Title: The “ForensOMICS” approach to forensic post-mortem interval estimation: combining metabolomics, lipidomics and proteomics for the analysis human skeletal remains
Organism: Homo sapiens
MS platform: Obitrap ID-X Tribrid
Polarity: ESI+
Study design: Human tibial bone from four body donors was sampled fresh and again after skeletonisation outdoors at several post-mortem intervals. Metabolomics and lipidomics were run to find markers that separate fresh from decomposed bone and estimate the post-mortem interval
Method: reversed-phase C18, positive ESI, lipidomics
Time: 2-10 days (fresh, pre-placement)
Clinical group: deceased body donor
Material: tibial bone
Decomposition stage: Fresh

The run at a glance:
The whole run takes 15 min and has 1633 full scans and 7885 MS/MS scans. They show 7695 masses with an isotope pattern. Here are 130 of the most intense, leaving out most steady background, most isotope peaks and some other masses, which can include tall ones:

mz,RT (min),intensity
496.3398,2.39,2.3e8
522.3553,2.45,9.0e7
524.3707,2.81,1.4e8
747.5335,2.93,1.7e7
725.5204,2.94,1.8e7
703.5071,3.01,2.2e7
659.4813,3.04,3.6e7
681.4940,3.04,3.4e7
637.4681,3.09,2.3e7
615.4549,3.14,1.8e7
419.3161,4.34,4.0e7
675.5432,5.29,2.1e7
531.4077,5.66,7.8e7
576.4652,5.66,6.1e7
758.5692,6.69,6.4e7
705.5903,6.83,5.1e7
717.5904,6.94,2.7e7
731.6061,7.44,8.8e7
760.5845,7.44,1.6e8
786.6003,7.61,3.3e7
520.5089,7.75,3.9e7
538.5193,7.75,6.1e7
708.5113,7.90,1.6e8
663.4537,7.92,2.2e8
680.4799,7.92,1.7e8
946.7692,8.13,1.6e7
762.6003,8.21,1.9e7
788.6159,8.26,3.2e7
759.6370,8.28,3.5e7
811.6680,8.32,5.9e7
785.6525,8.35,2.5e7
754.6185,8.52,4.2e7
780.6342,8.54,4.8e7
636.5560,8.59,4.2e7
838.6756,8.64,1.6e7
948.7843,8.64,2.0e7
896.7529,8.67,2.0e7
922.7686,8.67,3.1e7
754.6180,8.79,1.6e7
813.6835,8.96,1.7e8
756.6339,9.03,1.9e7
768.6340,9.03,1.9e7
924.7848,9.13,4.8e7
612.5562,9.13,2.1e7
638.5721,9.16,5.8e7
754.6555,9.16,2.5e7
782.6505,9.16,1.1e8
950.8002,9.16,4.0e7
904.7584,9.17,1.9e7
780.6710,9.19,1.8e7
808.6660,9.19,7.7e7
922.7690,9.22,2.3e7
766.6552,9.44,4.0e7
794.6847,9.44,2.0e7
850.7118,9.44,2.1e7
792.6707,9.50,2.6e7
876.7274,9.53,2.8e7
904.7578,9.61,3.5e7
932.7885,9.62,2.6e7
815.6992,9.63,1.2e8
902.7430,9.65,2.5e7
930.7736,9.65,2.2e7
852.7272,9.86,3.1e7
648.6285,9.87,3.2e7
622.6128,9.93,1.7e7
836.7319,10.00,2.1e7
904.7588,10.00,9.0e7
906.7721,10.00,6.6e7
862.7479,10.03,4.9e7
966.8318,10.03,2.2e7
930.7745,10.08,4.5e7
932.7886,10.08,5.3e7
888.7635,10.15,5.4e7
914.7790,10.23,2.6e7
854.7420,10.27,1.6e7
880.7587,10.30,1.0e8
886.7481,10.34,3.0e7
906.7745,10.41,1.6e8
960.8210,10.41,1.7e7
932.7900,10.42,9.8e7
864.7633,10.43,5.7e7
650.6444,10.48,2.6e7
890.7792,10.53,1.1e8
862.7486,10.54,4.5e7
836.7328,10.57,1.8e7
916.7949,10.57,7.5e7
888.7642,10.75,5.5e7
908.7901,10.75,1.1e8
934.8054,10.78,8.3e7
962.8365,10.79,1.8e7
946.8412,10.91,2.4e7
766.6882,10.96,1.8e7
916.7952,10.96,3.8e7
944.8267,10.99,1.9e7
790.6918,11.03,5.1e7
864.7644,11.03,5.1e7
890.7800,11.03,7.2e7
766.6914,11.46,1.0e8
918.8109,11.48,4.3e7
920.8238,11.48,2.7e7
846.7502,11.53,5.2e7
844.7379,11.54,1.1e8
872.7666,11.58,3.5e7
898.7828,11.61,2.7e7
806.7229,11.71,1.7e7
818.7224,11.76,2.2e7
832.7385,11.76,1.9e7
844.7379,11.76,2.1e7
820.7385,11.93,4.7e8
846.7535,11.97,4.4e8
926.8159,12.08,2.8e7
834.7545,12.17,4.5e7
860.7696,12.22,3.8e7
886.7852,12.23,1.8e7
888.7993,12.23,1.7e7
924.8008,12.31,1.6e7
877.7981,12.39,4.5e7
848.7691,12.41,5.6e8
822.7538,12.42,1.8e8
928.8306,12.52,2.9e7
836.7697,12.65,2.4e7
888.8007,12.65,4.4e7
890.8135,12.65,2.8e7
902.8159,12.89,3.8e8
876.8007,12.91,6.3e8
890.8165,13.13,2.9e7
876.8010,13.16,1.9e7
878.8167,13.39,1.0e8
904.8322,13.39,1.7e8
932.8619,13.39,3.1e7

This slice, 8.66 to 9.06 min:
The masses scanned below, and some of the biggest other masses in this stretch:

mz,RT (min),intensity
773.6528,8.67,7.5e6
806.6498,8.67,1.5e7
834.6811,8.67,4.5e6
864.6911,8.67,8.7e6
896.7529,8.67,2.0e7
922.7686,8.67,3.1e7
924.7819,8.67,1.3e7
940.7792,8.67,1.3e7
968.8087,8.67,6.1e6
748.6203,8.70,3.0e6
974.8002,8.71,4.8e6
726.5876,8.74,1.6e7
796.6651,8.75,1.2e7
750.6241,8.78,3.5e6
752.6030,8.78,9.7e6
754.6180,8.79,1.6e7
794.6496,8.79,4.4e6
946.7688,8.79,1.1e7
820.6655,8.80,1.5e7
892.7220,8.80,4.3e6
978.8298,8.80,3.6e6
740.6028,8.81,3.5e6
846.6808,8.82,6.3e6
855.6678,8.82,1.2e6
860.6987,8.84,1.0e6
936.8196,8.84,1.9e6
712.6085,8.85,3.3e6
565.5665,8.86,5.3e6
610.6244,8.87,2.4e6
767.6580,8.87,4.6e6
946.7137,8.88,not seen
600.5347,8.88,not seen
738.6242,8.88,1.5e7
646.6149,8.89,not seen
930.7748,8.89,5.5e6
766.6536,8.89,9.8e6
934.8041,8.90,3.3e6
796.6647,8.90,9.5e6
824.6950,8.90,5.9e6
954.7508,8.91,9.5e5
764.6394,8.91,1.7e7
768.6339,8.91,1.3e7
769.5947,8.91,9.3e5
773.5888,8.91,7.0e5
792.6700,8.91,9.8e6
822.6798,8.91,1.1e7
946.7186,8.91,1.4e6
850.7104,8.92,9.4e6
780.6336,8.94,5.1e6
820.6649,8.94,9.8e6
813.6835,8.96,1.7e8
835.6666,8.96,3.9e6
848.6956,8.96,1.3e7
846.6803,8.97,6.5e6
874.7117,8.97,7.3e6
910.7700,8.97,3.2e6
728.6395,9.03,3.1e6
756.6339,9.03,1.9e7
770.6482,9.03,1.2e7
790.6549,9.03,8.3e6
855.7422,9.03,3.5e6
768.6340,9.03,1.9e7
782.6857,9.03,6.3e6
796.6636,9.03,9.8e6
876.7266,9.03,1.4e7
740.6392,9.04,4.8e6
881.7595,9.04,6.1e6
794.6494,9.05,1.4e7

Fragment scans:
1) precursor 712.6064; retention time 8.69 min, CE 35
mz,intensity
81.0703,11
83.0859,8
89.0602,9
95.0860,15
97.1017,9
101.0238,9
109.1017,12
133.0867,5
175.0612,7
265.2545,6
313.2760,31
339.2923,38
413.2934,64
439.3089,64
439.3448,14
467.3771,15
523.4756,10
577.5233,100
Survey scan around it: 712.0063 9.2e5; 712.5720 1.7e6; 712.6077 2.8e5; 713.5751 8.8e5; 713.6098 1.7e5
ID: Ion formula probably C42H82NO7+. The spectrum may be mixed.

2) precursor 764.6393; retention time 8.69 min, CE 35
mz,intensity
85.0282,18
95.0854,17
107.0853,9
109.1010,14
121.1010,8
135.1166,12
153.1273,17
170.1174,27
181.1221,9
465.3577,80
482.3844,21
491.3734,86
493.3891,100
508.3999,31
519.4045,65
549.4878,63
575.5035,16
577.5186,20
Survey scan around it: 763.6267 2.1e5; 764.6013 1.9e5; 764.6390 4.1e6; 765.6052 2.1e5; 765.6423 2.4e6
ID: Assigned ions: 493.3891 C30H53O5+, 491.3734 C30H51O5+. Ion formula probably C46H86NO7+.

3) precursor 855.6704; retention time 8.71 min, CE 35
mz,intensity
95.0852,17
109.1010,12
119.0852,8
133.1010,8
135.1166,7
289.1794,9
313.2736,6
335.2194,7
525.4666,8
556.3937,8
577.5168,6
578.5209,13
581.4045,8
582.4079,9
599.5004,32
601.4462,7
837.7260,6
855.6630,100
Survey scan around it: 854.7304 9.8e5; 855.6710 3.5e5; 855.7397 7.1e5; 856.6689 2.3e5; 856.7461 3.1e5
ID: Low-mass fragments fit 135.1166 C10H15+, 133.1010 C10H13+, 119.0852 C9H11+, 109.1010 C8H13+, 95.0852 C7H11+. No formula scored well. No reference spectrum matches. The spectrum may be mixed.

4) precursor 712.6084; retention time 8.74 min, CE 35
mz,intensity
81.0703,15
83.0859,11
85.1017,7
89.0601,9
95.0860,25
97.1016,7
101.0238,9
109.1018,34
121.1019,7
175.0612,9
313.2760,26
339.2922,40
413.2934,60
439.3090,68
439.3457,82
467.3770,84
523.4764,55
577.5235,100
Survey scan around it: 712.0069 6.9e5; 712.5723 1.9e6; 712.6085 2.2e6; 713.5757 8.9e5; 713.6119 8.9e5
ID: Assigned ions: 109.1018 C8H13+, 95.0860 C7H11+, 81.0703 C6H9+. Composition C42H82NO7+; not identified further. The spectrum may be mixed.

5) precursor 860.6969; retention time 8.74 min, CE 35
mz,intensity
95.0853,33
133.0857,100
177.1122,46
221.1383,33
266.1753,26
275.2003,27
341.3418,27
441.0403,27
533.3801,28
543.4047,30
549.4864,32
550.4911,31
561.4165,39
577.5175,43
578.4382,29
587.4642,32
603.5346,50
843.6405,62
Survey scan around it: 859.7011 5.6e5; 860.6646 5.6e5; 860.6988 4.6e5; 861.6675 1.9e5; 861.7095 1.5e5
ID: Ion formula probably C52H94NO8+. The spectrum may be mixed.

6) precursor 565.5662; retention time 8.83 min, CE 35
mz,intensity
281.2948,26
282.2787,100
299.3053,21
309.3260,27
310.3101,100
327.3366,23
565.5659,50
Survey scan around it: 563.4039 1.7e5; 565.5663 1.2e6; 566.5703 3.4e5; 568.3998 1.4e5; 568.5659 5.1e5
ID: Assigned product ions: 327.3366 C20H43N2O+, 310.3101 C20H40NO+, 309.3260 C20H41N2+, 299.3053 C18H39N2O+, 282.2787 C18H36NO+, 281.2948 C18H37N2+. Composition C36H73N2O2+; not identified further. Class: Fatty Acyls.

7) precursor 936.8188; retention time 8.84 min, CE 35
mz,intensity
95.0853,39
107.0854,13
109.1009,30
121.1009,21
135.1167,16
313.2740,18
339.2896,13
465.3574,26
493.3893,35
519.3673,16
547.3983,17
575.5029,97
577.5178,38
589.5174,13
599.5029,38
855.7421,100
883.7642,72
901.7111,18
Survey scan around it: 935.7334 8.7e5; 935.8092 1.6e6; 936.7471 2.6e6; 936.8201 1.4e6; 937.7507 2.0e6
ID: Peaks explained: 855.7421 C55H99O6+, 577.5178 C37H69O4+, 575.5029 C37H67O4+, 95.0853 C7H11+. C57H110NO8+; most likely C57H106O8 as [M+NH4]+. No structure assigned. The spectrum may be mixed.

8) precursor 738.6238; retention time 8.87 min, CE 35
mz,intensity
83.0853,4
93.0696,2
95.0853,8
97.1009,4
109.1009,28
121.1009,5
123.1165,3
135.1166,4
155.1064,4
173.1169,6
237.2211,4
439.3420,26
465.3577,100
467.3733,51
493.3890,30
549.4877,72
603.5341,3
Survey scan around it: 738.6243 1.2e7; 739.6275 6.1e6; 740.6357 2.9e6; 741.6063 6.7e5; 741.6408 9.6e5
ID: Assigned ions: 549.4877 C35H65O4+, 467.3733 C28H51O5+, 465.3577 C28H49O5+. Ion formula probably C44H84NO7+.

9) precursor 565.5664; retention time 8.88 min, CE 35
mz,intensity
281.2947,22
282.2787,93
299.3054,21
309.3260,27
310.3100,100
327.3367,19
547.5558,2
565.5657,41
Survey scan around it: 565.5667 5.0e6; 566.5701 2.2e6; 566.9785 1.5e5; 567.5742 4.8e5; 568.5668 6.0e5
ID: Assigned product ions: 310.3100 C20H40NO+, 309.3260 C20H41N2+, 282.2787 C18H36NO+. Composition C36H73N2O2+; not identified further.

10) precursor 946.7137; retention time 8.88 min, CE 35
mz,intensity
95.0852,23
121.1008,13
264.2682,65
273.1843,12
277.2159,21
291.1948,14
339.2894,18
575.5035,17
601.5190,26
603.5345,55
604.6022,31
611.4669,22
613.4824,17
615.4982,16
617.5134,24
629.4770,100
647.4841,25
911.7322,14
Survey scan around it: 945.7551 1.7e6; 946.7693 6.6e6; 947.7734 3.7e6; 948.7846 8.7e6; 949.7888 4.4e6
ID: Assigned ions: 604.6022 C40H78NO2+, 603.5345 C39H71O4+, 264.2682 C18H34N+, 95.0852 C7H11+. Composition C52H100NO13+; not identified further.

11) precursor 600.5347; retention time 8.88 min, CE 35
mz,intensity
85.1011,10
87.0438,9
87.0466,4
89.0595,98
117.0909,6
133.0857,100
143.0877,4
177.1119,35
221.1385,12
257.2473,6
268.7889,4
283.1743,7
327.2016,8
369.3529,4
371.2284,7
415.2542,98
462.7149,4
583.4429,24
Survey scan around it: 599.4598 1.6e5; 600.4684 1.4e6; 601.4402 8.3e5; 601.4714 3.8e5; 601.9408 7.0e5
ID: Low-mass fragments fit 133.0857 C6H13O3+, 117.0909 C6H13O2+, 89.0595 C4H9O2+, 87.0438 C4H7O2+, 85.1011 C6H13+. No formula scored well. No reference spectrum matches.

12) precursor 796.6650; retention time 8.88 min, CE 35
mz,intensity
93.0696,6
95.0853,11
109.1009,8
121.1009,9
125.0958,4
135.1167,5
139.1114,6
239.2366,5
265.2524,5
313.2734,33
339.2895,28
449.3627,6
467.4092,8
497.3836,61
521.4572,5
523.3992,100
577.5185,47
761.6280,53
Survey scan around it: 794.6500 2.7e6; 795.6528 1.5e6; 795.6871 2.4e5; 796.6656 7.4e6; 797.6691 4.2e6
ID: Losses from the precursor: H2O + NH3 to 761.6280. Fragments: 761.6280 C47H85O7+, 577.5185 C37H69O4+, 523.3992 C31H55O6+, 497.3836 C29H53O6+. Ion formula probably C47H90NO8+.

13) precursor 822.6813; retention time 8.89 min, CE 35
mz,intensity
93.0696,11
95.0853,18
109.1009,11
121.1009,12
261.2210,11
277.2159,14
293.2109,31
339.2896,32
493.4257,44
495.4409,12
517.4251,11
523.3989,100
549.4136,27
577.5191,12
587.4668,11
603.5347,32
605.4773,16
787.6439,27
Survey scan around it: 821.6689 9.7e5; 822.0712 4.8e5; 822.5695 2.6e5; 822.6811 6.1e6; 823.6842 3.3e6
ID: Losses from the precursor: H2O + NH3 to 787.6439. Peaks explained: 603.5347 C39H71O4+, 523.3989 C31H55O6+, 493.4257 C31H57O4+, 339.2896 C21H39O3+. Ion formula probably C49H92NO8+.

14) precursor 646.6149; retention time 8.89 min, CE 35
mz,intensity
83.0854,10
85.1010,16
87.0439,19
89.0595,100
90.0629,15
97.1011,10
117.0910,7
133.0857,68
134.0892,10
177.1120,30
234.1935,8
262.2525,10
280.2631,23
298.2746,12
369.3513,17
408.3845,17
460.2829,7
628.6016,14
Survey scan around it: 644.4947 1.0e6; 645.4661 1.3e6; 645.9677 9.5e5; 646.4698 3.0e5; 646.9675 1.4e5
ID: Losses from the precursor: H2O to 628.6016. Fragments: 280.2631 C18H34NO+, 87.0439 C4H7O2+. Ion formula probably C42H80NO3+.

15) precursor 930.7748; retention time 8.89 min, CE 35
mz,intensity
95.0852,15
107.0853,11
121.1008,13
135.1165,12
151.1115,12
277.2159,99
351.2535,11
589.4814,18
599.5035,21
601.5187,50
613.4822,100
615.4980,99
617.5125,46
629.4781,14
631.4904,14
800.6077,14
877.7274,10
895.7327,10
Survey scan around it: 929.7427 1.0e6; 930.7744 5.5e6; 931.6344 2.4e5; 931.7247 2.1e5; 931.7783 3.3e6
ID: Peaks explained: 615.4980 C39H67O5+, 613.4822 C39H65O5+. Ion formula probably C57H104NO8+.

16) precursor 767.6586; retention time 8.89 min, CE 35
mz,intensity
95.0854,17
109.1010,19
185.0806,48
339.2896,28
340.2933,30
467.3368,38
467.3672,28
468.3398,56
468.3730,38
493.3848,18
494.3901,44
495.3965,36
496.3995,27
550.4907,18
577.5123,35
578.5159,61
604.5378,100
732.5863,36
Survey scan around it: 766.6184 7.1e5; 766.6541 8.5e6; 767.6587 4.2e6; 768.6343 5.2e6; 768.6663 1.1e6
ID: Low-mass fragments fit 109.1010 C8H13+, 95.0854 C7H11+. No formula scored well. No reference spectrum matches.

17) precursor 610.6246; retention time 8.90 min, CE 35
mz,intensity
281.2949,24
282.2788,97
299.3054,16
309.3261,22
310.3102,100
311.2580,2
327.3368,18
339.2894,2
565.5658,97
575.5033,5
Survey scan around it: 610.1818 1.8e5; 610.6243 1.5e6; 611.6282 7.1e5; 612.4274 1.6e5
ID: Losses from the precursor: C2H7N to 565.5658. Candidate ion formulas, none certain: C38H80N3O2+ 0.88. Top candidate: [M+H]+ of C38H79N3O2. Under C38H80N3O2+: assigned ions: 565.5658 C36H73N2O2+, 327.3368 C20H43N2O+, 310.3102 C20H40NO+, 309.3261 C20H41N2+, 282.2788 C18H36NO+, 281.2949 C18H37N2+. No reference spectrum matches.

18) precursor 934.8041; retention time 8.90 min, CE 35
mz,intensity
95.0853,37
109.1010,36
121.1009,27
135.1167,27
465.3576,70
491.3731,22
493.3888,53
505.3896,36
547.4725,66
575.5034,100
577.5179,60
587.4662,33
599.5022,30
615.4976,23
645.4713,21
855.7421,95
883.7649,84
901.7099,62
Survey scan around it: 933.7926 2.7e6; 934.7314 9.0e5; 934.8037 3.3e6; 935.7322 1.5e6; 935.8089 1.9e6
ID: Low-mass fragments fit 135.1167 C10H15+, 121.1009 C9H13+, 109.1010 C8H13+, 95.0853 C7H11+. No formula scored well. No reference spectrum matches.

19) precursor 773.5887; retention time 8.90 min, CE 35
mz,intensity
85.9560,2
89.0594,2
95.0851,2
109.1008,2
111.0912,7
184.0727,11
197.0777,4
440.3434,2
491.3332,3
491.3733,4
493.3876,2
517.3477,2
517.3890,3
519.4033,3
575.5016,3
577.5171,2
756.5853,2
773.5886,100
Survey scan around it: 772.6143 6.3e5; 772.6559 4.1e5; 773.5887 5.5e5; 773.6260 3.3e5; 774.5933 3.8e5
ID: Low-mass fragments fit 111.0912 C6H11N2+, 109.1008 C8H13+, 95.0851 C7H11+, 89.0594 C4H9O2+. No formula scored well. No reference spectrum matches.

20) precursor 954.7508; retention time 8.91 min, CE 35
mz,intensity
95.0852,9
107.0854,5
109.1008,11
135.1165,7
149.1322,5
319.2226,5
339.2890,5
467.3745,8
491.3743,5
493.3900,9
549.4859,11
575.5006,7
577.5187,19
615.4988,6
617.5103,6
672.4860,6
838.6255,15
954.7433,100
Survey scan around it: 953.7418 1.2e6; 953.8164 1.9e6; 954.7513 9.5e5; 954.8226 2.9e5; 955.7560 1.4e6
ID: Low-mass fragments fit 149.1322 C11H17+, 135.1165 C10H15+, 109.1008 C8H13+, 107.0854 C8H11+, 95.0852 C7H11+. No formula scored well. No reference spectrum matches.

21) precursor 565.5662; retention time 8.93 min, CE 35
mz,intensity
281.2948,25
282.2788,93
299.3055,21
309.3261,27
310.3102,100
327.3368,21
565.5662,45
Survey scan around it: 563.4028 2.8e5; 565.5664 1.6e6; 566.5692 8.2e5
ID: Assigned product ions: 327.3368 C20H43N2O+, 310.3102 C20H40NO+, 309.3261 C20H41N2+, 299.3055 C18H39N2O+, 282.2788 C18H36NO+, 281.2948 C18H37N2+. Composition C36H73N2O2+; not identified further.

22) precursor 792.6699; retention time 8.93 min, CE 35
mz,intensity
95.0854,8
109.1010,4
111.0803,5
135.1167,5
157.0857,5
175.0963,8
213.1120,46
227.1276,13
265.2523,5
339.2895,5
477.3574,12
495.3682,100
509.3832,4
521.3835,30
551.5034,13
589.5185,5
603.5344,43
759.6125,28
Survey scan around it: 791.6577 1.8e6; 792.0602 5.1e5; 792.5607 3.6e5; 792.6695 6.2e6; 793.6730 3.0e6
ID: Fragment formulas: 495.3682 C29H51O6+, 213.1120 C11H17O4+. Ion formula probably C48H90NO7+.

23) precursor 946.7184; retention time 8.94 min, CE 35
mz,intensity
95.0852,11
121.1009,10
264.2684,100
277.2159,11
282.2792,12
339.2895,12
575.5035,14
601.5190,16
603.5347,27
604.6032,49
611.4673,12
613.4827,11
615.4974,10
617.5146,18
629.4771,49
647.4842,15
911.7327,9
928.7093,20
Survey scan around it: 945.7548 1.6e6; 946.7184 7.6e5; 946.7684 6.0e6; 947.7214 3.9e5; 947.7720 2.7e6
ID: Fragments: 604.6032 C40H78NO2+, 603.5347 C39H71O4+, 264.2684 C18H34N+. C52H100NO13+; most likely C52H99NO13 as [M+H]+. No structure assigned. Class: Sphingolipids.

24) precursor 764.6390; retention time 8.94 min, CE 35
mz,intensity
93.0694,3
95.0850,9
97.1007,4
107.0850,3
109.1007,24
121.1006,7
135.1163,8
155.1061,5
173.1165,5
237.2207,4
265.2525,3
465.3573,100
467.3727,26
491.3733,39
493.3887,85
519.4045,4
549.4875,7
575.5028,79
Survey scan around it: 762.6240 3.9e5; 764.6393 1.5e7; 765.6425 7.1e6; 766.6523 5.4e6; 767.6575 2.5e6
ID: C46H86NO7+; most likely C46H82O7 as [M+NH4]+. No structure assigned.

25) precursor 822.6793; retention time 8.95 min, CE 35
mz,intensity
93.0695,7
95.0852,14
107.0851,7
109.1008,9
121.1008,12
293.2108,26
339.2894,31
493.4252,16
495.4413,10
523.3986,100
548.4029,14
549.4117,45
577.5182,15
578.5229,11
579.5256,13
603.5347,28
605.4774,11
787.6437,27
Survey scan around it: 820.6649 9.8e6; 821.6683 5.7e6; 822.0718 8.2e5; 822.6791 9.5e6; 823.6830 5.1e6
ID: Fragments: 549.4117 C33H57O6+, 523.3986 C31H55O6+. Ion formula probably C49H92NO8+.

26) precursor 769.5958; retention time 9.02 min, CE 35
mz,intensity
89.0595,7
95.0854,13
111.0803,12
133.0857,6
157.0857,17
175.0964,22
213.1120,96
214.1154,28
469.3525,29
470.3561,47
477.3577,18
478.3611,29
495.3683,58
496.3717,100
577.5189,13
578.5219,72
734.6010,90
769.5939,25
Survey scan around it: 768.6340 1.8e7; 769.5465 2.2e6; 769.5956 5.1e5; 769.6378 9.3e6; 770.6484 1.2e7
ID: Comes out with scan 24, and together they fit one molecule, C46H82O7, as [M+NH4]+ there and [M+Na]+ here. The ion is then C46H82NaO7+.

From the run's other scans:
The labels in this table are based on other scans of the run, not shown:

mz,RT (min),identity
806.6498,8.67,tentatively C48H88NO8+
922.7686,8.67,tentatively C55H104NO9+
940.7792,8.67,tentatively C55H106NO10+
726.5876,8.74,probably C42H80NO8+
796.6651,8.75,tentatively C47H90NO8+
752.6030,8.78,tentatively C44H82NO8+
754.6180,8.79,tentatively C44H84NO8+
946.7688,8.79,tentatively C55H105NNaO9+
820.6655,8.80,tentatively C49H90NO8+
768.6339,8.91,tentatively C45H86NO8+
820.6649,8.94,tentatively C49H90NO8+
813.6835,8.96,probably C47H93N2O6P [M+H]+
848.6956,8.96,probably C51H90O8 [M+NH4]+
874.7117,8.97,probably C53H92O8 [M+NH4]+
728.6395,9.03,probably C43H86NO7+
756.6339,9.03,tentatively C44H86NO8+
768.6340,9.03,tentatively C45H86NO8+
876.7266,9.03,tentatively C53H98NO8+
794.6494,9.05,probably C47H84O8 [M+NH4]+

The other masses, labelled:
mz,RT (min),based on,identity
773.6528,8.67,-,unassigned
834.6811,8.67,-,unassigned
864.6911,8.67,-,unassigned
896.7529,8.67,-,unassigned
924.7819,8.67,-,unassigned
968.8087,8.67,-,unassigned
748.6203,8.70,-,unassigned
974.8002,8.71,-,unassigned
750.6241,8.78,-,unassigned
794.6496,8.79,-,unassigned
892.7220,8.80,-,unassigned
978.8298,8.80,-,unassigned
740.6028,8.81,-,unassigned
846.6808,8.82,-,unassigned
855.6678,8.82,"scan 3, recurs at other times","unassigned (perhaps background, or a peak's tail)"
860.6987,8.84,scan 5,tentatively C52H94NO8+ (the spectrum may be mixed)
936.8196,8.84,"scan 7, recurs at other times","probably C57H106O8 [M+NH4]+ (the spectrum may be mixed) (perhaps background, or a peak's tail)"
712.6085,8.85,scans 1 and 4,tentatively C42H82NO7+ (the spectrum may be mixed)
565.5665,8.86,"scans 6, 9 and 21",C36H73N2O2+
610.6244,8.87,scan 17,unassigned
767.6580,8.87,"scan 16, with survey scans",probably an isotope peak of 766.6536
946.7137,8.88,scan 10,"C52H100NO13+ (not in the survey scan, so doubtful)"
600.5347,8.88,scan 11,unassigned
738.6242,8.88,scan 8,tentatively C44H84NO7+
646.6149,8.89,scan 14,"tentatively C42H80NO3+ (not in the survey scan, so doubtful)"
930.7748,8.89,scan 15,tentatively C57H104NO8+
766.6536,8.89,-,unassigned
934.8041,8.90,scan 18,unassigned
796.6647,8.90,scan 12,tentatively C47H90NO8+
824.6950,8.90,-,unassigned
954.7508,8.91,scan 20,unassigned
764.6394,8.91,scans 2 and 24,probably C46H82O7 [M+NH4]+
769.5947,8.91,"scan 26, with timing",probably [M+Na]+ of the molecule that gives 764.6394 (C46H82O7)
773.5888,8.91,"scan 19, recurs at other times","unassigned (perhaps background, or a peak's tail)"
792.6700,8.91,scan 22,tentatively C48H90NO7+
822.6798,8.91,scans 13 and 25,tentatively C49H92NO8+
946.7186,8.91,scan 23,probably C52H99NO13 [M+H]+
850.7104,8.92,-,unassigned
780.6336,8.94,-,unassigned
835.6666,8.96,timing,probably [M+Na]+ of the molecule that gives 813.6835 (C47H93N2O6P)
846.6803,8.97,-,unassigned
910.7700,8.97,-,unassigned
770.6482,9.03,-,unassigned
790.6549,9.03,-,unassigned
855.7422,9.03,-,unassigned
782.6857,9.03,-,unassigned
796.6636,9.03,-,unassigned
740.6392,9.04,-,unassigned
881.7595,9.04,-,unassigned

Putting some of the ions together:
- At 8.91 min, 2 masses probably come from one molecule, C46H82O7: 764.6394 [M+NH4]+ and 769.5947 [M+Na]+.
- At 8.96 min, 2 masses probably come from one molecule, C47H93N2O6P: 813.6835 [M+H]+ and 835.6666 [M+Na]+.